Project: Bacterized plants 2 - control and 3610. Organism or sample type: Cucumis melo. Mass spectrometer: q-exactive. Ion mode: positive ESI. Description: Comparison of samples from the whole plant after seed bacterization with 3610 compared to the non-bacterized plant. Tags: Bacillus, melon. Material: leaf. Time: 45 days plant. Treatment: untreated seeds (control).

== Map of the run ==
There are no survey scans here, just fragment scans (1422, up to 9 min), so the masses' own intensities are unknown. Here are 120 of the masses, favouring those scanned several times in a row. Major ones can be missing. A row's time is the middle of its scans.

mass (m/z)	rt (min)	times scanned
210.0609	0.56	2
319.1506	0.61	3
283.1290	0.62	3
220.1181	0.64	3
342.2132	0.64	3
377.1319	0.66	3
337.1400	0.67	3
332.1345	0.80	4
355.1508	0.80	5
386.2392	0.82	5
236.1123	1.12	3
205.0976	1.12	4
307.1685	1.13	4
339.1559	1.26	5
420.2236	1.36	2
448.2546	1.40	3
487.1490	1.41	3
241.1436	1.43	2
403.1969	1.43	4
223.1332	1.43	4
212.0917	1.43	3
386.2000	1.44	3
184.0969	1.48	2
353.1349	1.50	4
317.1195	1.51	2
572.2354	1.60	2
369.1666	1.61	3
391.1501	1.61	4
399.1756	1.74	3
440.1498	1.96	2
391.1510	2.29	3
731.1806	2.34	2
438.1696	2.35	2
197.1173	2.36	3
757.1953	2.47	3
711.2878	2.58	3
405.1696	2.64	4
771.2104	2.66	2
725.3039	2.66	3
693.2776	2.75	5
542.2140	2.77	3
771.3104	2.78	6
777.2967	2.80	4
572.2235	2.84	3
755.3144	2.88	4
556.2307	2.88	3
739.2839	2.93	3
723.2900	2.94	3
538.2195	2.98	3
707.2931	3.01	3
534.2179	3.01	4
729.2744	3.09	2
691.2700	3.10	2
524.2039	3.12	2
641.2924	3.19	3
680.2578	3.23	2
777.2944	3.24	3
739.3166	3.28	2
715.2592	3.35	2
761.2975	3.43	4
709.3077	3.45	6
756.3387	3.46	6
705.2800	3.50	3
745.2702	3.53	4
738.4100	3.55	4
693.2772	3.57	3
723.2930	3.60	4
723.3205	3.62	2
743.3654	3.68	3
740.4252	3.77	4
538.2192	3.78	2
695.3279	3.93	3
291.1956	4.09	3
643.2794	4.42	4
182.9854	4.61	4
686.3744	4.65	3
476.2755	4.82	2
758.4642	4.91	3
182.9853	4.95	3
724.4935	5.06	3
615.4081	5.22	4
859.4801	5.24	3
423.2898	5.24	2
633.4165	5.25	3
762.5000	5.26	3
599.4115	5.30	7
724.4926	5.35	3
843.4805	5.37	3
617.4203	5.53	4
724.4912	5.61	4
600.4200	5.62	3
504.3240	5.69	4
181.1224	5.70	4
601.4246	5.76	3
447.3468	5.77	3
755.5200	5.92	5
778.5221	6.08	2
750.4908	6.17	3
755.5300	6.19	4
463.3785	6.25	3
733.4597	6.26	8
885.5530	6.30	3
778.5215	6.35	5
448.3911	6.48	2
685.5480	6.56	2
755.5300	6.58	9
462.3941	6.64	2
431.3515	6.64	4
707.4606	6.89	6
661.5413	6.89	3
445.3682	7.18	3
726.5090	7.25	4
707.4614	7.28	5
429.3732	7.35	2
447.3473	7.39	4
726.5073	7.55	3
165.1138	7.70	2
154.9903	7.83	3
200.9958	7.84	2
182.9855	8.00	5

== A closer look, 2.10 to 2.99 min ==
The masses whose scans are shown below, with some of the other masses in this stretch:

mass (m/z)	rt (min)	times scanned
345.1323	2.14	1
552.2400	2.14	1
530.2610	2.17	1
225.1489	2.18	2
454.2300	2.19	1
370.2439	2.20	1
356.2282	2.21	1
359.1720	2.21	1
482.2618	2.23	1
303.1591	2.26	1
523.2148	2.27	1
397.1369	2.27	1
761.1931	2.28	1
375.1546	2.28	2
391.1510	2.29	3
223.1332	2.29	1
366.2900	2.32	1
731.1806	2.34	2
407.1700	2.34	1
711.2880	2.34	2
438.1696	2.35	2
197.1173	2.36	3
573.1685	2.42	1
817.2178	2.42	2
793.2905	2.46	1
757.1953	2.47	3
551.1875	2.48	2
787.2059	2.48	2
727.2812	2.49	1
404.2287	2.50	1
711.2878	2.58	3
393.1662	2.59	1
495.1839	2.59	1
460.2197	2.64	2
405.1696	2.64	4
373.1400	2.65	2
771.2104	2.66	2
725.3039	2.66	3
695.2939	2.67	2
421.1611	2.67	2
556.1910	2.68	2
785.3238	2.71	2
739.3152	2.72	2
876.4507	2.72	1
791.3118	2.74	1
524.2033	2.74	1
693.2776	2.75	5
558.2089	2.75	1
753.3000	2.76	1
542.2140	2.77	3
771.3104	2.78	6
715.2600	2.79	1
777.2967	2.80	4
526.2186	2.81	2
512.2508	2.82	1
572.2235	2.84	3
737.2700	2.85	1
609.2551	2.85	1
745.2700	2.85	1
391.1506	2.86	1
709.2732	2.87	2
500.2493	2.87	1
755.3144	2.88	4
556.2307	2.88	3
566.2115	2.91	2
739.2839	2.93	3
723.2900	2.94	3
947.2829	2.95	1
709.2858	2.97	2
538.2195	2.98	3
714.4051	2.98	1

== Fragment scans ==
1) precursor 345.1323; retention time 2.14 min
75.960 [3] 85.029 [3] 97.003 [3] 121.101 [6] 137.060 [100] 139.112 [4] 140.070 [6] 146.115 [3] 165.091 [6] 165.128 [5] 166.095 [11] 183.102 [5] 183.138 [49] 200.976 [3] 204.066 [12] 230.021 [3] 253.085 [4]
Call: Tentative composition C19H21O6+. A better scan would help confirm this.
Peaks: m/z 121.101 C9H13+ | m/z 137.060 C8H9O2+ | m/z 139.112 C9H15O+ | m/z 165.091 C10H13O2+ | m/z 165.128 C11H17O+ | m/z 183.102 C10H15O3+ | m/z 253.085 C16H13O3+ (C3H8O3 lost)

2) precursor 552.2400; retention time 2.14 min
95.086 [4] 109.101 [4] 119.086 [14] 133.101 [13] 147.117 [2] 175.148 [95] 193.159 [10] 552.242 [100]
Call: Tentative formulas, best first: C34H34NO6+, score 0.19. By mass alone: 133.101 C10H13+, 119.086 C9H11+.

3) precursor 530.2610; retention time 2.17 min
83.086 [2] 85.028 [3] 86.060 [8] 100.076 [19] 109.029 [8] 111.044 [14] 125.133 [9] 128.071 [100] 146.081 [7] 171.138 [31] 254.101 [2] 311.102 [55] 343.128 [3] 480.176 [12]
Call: Tentative composition C26H36N5O7+.
Peaks: m/z 86.060 C4H8NO+ | m/z 100.076 C5H10NO+ | m/z 109.029 C6H5O2+ | m/z 111.044 C6H7O2+ | m/z 125.133 C9H17+ | m/z 128.071 C6H10NO2+ | m/z 146.081 C6H12NO3+ | m/z 171.138 C10H19O2+ | m/z 311.102 C17H15N2O4+

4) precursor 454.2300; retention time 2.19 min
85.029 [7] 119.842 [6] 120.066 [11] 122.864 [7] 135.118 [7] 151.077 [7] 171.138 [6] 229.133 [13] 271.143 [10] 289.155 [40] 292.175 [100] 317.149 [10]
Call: Tentative composition C19H36NO11+. A better scan would help confirm this.
Peaks: m/z 85.029 C4H5O2+ | m/z 120.066 C4H10NO3+ | m/z 171.138 C10H19O2+ | m/z 292.175 C13H26NO6+

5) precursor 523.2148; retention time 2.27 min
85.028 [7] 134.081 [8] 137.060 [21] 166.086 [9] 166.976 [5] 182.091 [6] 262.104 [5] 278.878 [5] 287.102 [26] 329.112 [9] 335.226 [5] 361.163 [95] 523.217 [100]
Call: Losses from the precursor: C6H10O5 to 361.163. By mass alone: 134.081 C5H12NO3+, 85.028 C4H5O2+.

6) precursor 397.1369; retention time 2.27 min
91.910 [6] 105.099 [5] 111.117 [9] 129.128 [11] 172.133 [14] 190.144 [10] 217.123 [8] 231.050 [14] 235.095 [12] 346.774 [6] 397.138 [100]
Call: Likely formula C19H22N2O6 ([M+Na]+, ion C19H22N2NaO6+). Another ion of the same compound would help confirm this.
Peaks: m/z 111.117 C8H15+ | m/z 129.128 C8H17O+ | m/z 172.133 C9H18NO2+ | m/z 217.123 C14H17O2+ | m/z 231.050 C10H10NNaO4+• | m/z 235.095 C11H16NaO4+ | m/z 397.138 C19H22N2NaO6+ (precursor)

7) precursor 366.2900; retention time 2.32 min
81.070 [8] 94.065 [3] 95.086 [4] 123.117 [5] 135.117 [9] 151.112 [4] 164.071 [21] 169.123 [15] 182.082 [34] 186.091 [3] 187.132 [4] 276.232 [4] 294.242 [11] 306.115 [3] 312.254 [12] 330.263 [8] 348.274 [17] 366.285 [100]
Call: By mass alone: 151.112 C10H15O+, 135.117 C10H15+, 123.117 C9H15+, 95.086 C7H11+, 94.065 C6H8N+, 81.070 C6H9+.

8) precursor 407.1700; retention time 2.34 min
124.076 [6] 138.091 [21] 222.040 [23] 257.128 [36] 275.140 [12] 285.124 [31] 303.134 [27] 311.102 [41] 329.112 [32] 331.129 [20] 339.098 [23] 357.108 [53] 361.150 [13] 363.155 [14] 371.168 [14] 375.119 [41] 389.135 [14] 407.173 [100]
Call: By mass alone: 138.091 C8H12NO+, 124.076 C7H10NO+.

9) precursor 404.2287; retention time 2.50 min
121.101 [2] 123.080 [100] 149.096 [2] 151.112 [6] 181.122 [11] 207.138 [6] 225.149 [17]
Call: Likely formula C19H30O8 ([M+NH4]+, ion C19H34NO8+).
Peaks: m/z 123.080 C8H11O+ | m/z 151.112 C10H15O+ | m/z 181.122 C11H17O2+ | m/z 207.138 C13H19O2+ | m/z 225.149 C13H21O3+
Possible structures for C19H30O8 [M+NH4]+ (probability): CC1=CC(=O)CC(C)(C)C1C1OC1C(C)OC1OC(CO)C(O)C(O)C1O (in silico): 0.07 | CC(=O)CCC1=C(C)C(=O)C(OC2OC(CO)C(O)C(O)C2O)CC1(C)C: 0.06 | not listed: 0.87

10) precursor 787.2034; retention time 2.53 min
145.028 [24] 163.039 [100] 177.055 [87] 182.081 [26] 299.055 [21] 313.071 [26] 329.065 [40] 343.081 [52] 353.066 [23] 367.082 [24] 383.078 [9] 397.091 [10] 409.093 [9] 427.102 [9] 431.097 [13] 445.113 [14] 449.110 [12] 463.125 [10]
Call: Likely formula C37H38O19 ([M+H]+, ion C37H39O19+). Likely class: Flavonoids.
Peaks: m/z 145.028 C9H5O2+ | m/z 163.039 C9H7O3+ | m/z 177.055 C10H9O3+ | m/z 299.055 C16H11O6+ | m/z 313.071 C17H13O6+ | m/z 329.065 C17H13O7+ | m/z 343.081 C18H15O7+ | m/z 353.066 C19H13O7+ | m/z 367.082 C20H15O7+ | m/z 397.091 C21H17O8+ | m/z 409.093 C22H17O8+ | m/z 427.102 C22H19O9+ | m/z 431.097 C21H19O10+ | m/z 445.113 C22H21O10+ | m/z 449.110 C21H21O11+ | m/z 463.125 C22H23O11+
Possible structures for C37H38O19 [M+H]+ (probability): COc1cc(-c2cc(=O)c3c(O)c(C4OC(CO)C(O)C(O)C4OC4OC(COC(=O)C=Cc5ccc(O)c(O)c5)C(O)C(O)C4O)c(O)cc3o2)ccc1O (in silico): 0.09 | COc1cc2oc(-c3ccc(O)c(O)c3)cc(=O)c2c(O)c1C1OC(CO)C(O)C(O)C1OC1OC(COC(=O)C=Cc2ccc(O)c(O)c2)C(O)C(O)C1O (in silico): 0.06 | not listed: 0.85

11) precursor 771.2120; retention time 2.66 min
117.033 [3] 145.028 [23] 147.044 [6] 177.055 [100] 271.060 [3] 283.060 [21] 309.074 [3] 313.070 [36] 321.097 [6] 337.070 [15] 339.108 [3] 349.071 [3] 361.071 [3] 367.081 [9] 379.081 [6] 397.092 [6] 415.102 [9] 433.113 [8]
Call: The ion is C37H39O18+. Likely class: Flavonoids.
Peaks: m/z 145.028 C9H5O2+ | m/z 147.044 C9H7O2+ | m/z 177.055 C10H9O3+ | m/z 283.060 C16H11O5+ | m/z 313.070 C17H13O6+ | m/z 321.097 C16H17O7+ | m/z 337.070 C19H13O6+ | m/z 367.081 C20H15O7+ | m/z 379.081 C21H15O7+ | m/z 397.092 C21H17O8+ | m/z 415.102 C21H19O9+ | m/z 433.113 C21H21O10+

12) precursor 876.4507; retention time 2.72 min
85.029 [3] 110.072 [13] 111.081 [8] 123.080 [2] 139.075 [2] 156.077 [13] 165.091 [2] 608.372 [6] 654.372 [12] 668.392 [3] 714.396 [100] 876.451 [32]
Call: Losses from the precursor: C6H10O5 to 714.396. By mass alone: 156.077 C6H10N3O2+, 111.081 C7H11O+.

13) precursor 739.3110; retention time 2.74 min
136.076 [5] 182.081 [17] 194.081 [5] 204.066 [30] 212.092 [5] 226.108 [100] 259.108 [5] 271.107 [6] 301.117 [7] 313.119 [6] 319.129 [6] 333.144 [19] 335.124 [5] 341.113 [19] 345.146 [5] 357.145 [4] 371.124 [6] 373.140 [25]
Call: Tentative formulas, best first: C31H51N2O18+, score 0.10. By mass alone: 136.076 C8H10NO+.

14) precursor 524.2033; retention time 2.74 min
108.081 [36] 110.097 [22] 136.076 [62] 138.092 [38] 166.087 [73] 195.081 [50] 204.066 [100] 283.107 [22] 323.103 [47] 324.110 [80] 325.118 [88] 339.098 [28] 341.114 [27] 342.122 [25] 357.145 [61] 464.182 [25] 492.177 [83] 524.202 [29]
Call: Tentative composition C27H30N3O8+. A better scan would help confirm this.
Peaks: m/z 108.081 C7H10N+ | m/z 110.097 C7H12N+ | m/z 136.076 C8H10NO+ | m/z 138.092 C8H12NO+ | m/z 166.087 C9H12NO2+ | m/z 195.081 C14H11O+ | m/z 204.066 C11H10NO3+ | m/z 283.107 C16H15N2O3+ | m/z 323.103 C18H15N2O4+ | m/z 324.110 C18H16N2O4+• | m/z 325.118 C18H17N2O4+ | m/z 339.098 C18H15N2O5+ | m/z 341.114 C18H17N2O5+ | m/z 342.122 C18H18N2O5+• | m/z 357.145 C19H21N2O5+ | m/z 464.182 C25H26N3O6+ (C2H4O2 lost) | m/z 492.177 C26H26N3O7+ (CH4O lost) | m/z 524.202 C27H30N3O8+ (precursor)

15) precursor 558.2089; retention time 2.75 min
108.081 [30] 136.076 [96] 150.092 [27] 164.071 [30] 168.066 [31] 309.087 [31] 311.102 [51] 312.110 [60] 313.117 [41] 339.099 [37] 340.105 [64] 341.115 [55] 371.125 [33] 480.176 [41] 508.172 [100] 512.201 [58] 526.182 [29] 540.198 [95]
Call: Tentative formulas, best first: C27H32N3O10+, score 0.65. Top candidate: [M+H]+ of C27H31N3O10. Assuming C27H32N3O10+: peaks explained: 540.198 C27H30N3O9+, 526.182 C26H28N3O9+, 512.201 C26H30N3O8+, 508.172 C26H26N3O8+, 480.176 C25H26N3O7+, 371.125 C19H19N2O6+, 339.099 C18H15N2O5+, 311.102 C17H15N2O4+, 309.087 C17H13N2O4+, 168.066 C8H10NO3+, 164.071 C9H10NO2+, 150.092 C9H12NO+, 136.076 C8H10NO+, 108.081 C7H10N+. Losses from the precursor: H2O to 540.198, CH4O to 526.182, CH2O2 to 512.201.

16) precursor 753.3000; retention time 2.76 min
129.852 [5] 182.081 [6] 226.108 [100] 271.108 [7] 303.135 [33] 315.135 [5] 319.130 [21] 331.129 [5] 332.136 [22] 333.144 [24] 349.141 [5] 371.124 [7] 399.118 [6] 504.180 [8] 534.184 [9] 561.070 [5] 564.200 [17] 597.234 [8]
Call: Not annotated.

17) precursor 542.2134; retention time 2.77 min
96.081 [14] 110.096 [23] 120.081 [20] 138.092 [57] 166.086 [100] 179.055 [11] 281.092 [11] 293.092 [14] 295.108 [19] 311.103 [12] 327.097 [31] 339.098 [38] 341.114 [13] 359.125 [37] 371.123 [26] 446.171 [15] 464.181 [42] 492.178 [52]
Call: Likely formula C27H31N3O9 ([M+H]+, ion C27H32N3O9+).
Peaks: m/z 96.081 C6H10N+ | m/z 110.096 C7H12N+ | m/z 120.081 C8H10N+ | m/z 138.092 C8H12NO+ | m/z 166.086 C9H12NO2+ | m/z 179.055 C6H11O6+ | m/z 281.092 C16H13N2O3+ | m/z 293.092 C17H13N2O3+ | m/z 295.108 C17H15N2O3+ | m/z 311.103 C17H15N2O4+ | m/z 327.097 C17H15N2O5+ | m/z 339.098 C18H15N2O5+ | m/z 341.114 C18H17N2O5+ | m/z 359.125 C18H19N2O6+ | m/z 371.123 C19H19N2O6+ | m/z 446.171 C25H24N3O5+ | m/z 464.181 C25H26N3O6+ (C2H6O3 lost) | m/z 492.178 C26H26N3O7+

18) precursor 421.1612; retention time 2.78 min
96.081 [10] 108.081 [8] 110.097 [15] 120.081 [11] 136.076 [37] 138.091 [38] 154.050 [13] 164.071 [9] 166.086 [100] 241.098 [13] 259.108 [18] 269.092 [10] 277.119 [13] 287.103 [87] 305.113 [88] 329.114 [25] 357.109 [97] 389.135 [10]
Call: Likely formula C20H24N2O8 ([M+H]+, ion C20H25N2O8+).
Peaks: m/z 96.081 C6H10N+ | m/z 108.081 C7H10N+ | m/z 110.097 C7H12N+ | m/z 120.081 C8H10N+ | m/z 136.076 C8H10NO+ | m/z 138.091 C8H12NO+ | m/z 154.050 C7H8NO3+ | m/z 164.071 C9H10NO2+ | m/z 166.086 C9H12NO2+ | m/z 241.098 C14H13N2O2+ | m/z 259.108 C14H15N2O3+ | m/z 269.092 C15H13N2O3+ | m/z 277.119 C14H17N2O4+ | m/z 287.103 C15H15N2O4+ | m/z 305.113 C15H17N2O5+ | m/z 329.114 C17H17N2O5+ (C3H8O3 lost) | m/z 357.109 C18H17N2O6+ | m/z 389.135 C19H21N2O7+ (CH4O lost)

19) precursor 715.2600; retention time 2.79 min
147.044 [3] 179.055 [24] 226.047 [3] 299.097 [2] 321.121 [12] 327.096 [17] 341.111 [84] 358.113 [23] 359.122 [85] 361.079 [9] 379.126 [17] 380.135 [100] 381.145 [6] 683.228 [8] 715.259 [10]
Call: Tentative composition C35H40N4NaO11+.
Peaks: m/z 179.055 C6H11O6+ | m/z 341.111 C16H18N2NaO5+ | m/z 358.113 C15H20NO9+ | m/z 380.135 C18H22NO8+ | m/z 715.259 C35H40N4NaO11+ (precursor)

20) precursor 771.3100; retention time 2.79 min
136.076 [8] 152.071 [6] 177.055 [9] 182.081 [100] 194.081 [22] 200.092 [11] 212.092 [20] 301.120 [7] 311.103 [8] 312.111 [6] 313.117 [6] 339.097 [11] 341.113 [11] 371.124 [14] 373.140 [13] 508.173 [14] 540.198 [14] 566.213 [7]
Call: By mass alone: 152.071 C8H10NO2+, 136.076 C8H10NO+.

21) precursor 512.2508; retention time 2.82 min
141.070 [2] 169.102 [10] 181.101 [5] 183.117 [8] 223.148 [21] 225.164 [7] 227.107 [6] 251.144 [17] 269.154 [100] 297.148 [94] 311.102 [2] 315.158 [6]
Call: By mass alone: 169.102 C13H13+.

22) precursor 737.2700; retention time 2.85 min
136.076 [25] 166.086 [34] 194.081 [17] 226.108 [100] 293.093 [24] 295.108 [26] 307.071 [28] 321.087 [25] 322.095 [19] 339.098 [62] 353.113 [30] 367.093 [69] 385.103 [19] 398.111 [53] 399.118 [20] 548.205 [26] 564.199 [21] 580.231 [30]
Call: Tentative formulas, best first: C41H41N2O11+, score 0.12. By mass alone: 136.076 C8H10NO+.

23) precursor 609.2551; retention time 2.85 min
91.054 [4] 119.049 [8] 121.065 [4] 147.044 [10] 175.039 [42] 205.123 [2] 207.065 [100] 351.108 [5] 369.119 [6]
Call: Likely formula C30H40O13 ([M+H]+, ion C30H41O13+).
Peaks: m/z 119.049 C8H7O+ | m/z 147.044 C9H7O2+ | m/z 175.039 C10H7O3+ | m/z 207.065 C11H11O4+ | m/z 351.108 C17H19O8+ | m/z 369.119 C17H21O9+

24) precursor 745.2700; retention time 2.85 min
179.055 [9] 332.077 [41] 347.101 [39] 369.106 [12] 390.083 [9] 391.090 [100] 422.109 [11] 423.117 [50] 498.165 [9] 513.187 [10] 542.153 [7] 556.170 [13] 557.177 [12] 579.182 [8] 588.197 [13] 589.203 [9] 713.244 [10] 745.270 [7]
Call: Tentative composition C36H42N4NaO12+. Another ion of the same compound would help confirm this.
Peaks: m/z 179.055 C6H11O6+ | m/z 332.077 C16H14NO7+ | m/z 347.101 C18H16N2NaO4+ | m/z 390.083 C18H16NO9+ | m/z 542.153 C27H25N3NaO8+ | m/z 579.182 C29H32NaO11+ | m/z 713.244 C35H38N4NaO11+ (CH4O lost) | m/z 745.270 C36H42N4NaO12+ (precursor)

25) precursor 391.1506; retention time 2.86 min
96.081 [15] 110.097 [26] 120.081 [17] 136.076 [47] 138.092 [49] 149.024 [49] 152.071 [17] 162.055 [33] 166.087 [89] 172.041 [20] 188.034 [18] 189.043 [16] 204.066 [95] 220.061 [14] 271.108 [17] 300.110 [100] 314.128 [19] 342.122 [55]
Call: Tentative composition C19H23N2O7+. Another ion of the same compound would help confirm this.
Peaks: m/z 96.081 C6H10N+ | m/z 110.097 C7H12N+ | m/z 120.081 C8H10N+ | m/z 136.076 C8H10NO+ | m/z 138.092 C8H12NO+ | m/z 149.024 C8H5O3+ | m/z 152.071 C8H10NO2+ | m/z 162.055 C9H8NO2+ | m/z 166.087 C9H12NO2+ | m/z 188.034 C10H6NO3+ | m/z 189.043 C10H7NO3+• | m/z 204.066 C11H10NO3+ | m/z 220.061 C11H10NO4+ | m/z 271.108 C15H15N2O3+ | m/z 300.110 C16H16N2O4+• | m/z 314.128 C17H18N2O4+• | m/z 342.122 C18H18N2O5+•

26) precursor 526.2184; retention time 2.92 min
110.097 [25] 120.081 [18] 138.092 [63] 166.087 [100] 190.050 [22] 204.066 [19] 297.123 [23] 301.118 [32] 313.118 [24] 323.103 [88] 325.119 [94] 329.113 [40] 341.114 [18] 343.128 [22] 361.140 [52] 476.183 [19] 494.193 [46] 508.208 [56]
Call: Likely formula C27H31N3O8 ([M+H]+, ion C27H32N3O8+). Likely class: Tetrapyrroles and derivatives.
Peaks: m/z 110.097 C7H12N+ | m/z 120.081 C8H10N+ | m/z 138.092 C8H12NO+ | m/z 166.087 C9H12NO2+ | m/z 190.050 C10H8NO3+ | m/z 204.066 C11H10NO3+ | m/z 297.123 C17H17N2O3+ | m/z 301.118 C16H17N2O4+ | m/z 313.118 C17H17N2O4+ | m/z 323.103 C18H15N2O4+ | m/z 325.119 C18H17N2O4+ | m/z 329.113 C17H17N2O5+ | m/z 341.114 C18H17N2O5+ | m/z 343.128 C18H19N2O5+ | m/z 361.140 C18H21N2O6+ | m/z 476.183 C26H26N3O6+ | m/z 494.193 C26H28N3O7+ (CH4O lost) | m/z 508.208 C27H30N3O7+ (H2O lost)

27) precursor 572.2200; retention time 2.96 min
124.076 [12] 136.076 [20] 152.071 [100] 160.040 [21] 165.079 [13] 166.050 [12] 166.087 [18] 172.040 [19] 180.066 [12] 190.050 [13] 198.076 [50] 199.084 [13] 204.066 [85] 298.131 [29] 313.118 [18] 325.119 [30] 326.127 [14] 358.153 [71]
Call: By mass alone: 152.071 C8H10NO2+, 136.076 C8H10NO+, 124.076 C7H10NO+.

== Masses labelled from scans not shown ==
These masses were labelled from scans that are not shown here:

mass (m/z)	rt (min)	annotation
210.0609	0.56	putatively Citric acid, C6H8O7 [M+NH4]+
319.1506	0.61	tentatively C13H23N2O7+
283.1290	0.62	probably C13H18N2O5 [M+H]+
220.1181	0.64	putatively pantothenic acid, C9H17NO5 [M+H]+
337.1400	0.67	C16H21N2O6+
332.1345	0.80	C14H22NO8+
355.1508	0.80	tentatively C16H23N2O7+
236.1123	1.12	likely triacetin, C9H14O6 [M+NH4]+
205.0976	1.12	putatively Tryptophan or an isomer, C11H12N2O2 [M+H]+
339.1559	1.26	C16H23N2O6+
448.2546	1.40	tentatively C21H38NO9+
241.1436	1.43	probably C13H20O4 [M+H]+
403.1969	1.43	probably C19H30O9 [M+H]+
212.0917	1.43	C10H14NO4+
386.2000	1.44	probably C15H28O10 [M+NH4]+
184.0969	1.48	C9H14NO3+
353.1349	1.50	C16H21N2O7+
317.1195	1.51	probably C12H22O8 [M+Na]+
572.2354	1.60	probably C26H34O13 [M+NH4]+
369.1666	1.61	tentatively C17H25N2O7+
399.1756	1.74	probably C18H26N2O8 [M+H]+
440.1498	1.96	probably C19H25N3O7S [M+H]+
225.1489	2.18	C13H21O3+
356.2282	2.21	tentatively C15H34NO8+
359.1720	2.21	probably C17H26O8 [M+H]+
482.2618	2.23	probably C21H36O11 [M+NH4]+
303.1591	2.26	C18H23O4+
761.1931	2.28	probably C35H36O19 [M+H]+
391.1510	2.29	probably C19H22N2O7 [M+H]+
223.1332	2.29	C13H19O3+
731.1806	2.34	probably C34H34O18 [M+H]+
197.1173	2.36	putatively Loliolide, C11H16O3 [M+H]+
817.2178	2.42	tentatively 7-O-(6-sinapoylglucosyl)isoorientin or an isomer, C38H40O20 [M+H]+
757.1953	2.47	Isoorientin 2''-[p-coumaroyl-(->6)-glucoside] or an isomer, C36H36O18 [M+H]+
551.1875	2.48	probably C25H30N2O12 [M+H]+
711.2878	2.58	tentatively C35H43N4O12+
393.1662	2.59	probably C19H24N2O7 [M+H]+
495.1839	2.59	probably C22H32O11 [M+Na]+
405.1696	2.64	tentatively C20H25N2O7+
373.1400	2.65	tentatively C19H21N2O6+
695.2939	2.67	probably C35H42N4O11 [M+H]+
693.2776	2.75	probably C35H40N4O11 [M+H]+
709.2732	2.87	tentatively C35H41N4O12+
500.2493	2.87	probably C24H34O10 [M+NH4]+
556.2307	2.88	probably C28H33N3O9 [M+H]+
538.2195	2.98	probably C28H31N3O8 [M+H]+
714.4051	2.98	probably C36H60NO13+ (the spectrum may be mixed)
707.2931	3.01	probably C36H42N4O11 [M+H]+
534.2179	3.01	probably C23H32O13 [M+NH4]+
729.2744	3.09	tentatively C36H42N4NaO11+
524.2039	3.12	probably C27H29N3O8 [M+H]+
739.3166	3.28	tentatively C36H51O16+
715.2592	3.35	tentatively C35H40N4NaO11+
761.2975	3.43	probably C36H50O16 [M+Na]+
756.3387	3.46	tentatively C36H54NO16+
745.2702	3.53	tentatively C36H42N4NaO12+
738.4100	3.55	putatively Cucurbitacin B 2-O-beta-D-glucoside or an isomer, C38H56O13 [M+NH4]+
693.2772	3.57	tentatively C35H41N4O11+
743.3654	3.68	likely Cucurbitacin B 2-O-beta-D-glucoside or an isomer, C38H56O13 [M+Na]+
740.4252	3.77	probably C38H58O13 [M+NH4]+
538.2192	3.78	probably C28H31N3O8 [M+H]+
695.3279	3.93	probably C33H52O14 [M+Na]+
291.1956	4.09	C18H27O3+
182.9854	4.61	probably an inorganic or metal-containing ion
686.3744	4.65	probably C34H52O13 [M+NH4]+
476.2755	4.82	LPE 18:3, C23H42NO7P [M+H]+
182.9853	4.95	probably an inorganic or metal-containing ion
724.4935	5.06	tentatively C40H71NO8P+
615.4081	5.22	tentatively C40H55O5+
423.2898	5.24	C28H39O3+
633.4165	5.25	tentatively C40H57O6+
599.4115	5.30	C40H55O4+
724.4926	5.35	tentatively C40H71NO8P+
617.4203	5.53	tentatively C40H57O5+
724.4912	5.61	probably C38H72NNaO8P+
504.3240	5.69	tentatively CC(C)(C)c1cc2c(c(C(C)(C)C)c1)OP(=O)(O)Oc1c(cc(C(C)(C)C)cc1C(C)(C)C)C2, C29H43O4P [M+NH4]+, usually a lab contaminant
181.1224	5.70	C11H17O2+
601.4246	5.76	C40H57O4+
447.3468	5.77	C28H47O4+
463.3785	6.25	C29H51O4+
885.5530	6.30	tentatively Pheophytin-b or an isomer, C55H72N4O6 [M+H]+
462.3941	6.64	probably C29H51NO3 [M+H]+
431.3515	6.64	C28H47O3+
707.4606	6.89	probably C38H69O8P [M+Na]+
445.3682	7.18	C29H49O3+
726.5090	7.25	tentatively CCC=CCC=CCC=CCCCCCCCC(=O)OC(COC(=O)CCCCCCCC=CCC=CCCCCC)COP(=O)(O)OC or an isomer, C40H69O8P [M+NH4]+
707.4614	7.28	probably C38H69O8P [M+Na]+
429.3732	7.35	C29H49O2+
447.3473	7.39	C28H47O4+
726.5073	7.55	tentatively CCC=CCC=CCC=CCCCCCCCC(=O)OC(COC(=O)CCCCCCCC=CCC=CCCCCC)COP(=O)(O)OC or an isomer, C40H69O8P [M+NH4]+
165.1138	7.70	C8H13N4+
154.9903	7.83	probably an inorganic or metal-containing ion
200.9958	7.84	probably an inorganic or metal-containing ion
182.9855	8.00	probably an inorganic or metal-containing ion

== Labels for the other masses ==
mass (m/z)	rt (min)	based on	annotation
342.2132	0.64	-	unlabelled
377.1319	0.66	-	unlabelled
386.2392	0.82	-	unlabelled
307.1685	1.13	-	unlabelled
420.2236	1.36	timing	probably [M+NH4]+ of the molecule that gives 403.1969 (C19H30O9)
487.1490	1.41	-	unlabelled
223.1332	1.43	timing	probably [M+H-H2O]+ of the molecule that gives 241.1436 (C13H20O4)
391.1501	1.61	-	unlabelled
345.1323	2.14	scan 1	tentatively C19H21O6+
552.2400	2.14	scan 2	unlabelled
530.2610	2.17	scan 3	tentatively C26H36N5O7+
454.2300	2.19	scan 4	tentatively C19H36NO11+
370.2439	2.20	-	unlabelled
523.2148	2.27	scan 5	unlabelled
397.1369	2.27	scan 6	probably C19H22N2O6 [M+Na]+
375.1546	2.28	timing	probably [M+H]+ of the molecule that gives 397.1369 (C19H22N2O6)
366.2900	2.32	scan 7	unlabelled
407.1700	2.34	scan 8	unlabelled
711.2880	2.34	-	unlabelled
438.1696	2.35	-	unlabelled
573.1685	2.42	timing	probably [M+Na]+ of the molecule that gives 551.1875 (C25H30N2O12)
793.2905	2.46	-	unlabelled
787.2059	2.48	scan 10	probably C37H38O19 [M+H]+
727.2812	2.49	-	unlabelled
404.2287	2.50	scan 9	probably C19H30O8 [M+NH4]+
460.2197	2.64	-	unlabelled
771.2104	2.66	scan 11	C37H39O18+
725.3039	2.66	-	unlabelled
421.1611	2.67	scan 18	probably C20H24N2O8 [M+H]+
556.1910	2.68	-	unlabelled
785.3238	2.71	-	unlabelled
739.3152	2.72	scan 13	unlabelled
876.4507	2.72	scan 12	unlabelled
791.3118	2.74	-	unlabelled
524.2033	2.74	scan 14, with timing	probably [M+H-H2O]+ of the molecule that gives 542.2140 (C27H31N3O9)
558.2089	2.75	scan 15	unlabelled
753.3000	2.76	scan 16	unlabelled
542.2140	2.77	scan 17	probably C27H31N3O9 [M+H]+
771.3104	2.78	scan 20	unlabelled
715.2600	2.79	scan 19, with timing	probably [M+Na]+ of the molecule that gives 693.2776 (C35H40N4O11)
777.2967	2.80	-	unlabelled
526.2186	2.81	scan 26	probably C27H31N3O8 [M+H]+
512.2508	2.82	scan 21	unlabelled
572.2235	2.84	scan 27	unlabelled
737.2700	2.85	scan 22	unlabelled
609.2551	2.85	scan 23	probably C30H40O13 [M+H]+
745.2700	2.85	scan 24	tentatively C36H42N4NaO12+
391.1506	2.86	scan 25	tentatively C19H23N2O7+
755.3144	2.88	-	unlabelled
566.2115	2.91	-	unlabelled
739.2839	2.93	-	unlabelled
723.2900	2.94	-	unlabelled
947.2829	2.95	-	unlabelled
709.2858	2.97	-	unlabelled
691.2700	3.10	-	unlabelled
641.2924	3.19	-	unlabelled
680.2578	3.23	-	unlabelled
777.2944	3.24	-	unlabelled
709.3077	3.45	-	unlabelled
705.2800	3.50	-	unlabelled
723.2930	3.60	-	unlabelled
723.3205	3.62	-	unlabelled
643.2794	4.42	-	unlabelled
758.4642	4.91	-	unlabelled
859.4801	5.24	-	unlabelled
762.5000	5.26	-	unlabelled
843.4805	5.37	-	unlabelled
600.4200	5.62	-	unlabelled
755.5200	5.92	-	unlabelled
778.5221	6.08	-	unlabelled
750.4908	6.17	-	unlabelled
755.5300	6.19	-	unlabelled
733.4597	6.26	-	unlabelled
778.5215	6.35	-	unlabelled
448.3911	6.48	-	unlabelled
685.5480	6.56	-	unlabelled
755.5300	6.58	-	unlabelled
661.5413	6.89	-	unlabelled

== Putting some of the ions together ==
- At 1.43 min, 2 masses probably come from one molecule, C13H20O4: 241.1436 [M+H]+ and 223.1332 [M+H-H2O]+.
- At 1.43 min, 2 masses probably come from one molecule, C19H30O9: 403.1969 [M+H]+ and 420.2236 [M+NH4]+.
- At 2.27 min, 2 masses probably come from one molecule, C19H22N2O6: 397.1369 [M+Na]+ and 375.1546 [M+H]+.
- At 2.48 min, 2 masses probably come from one molecule, C25H30N2O12: 551.1875 [M+H]+ and 573.1685 [M+Na]+.
- At 2.75 min, 2 masses probably come from one molecule, C35H40N4O11: 693.2776 [M+H]+ and 715.2600 [M+Na]+.
- At 2.77 min, 2 masses probably come from one molecule, C27H31N3O9: 542.2140 [M+H]+ and 524.2033 [M+H-H2O]+.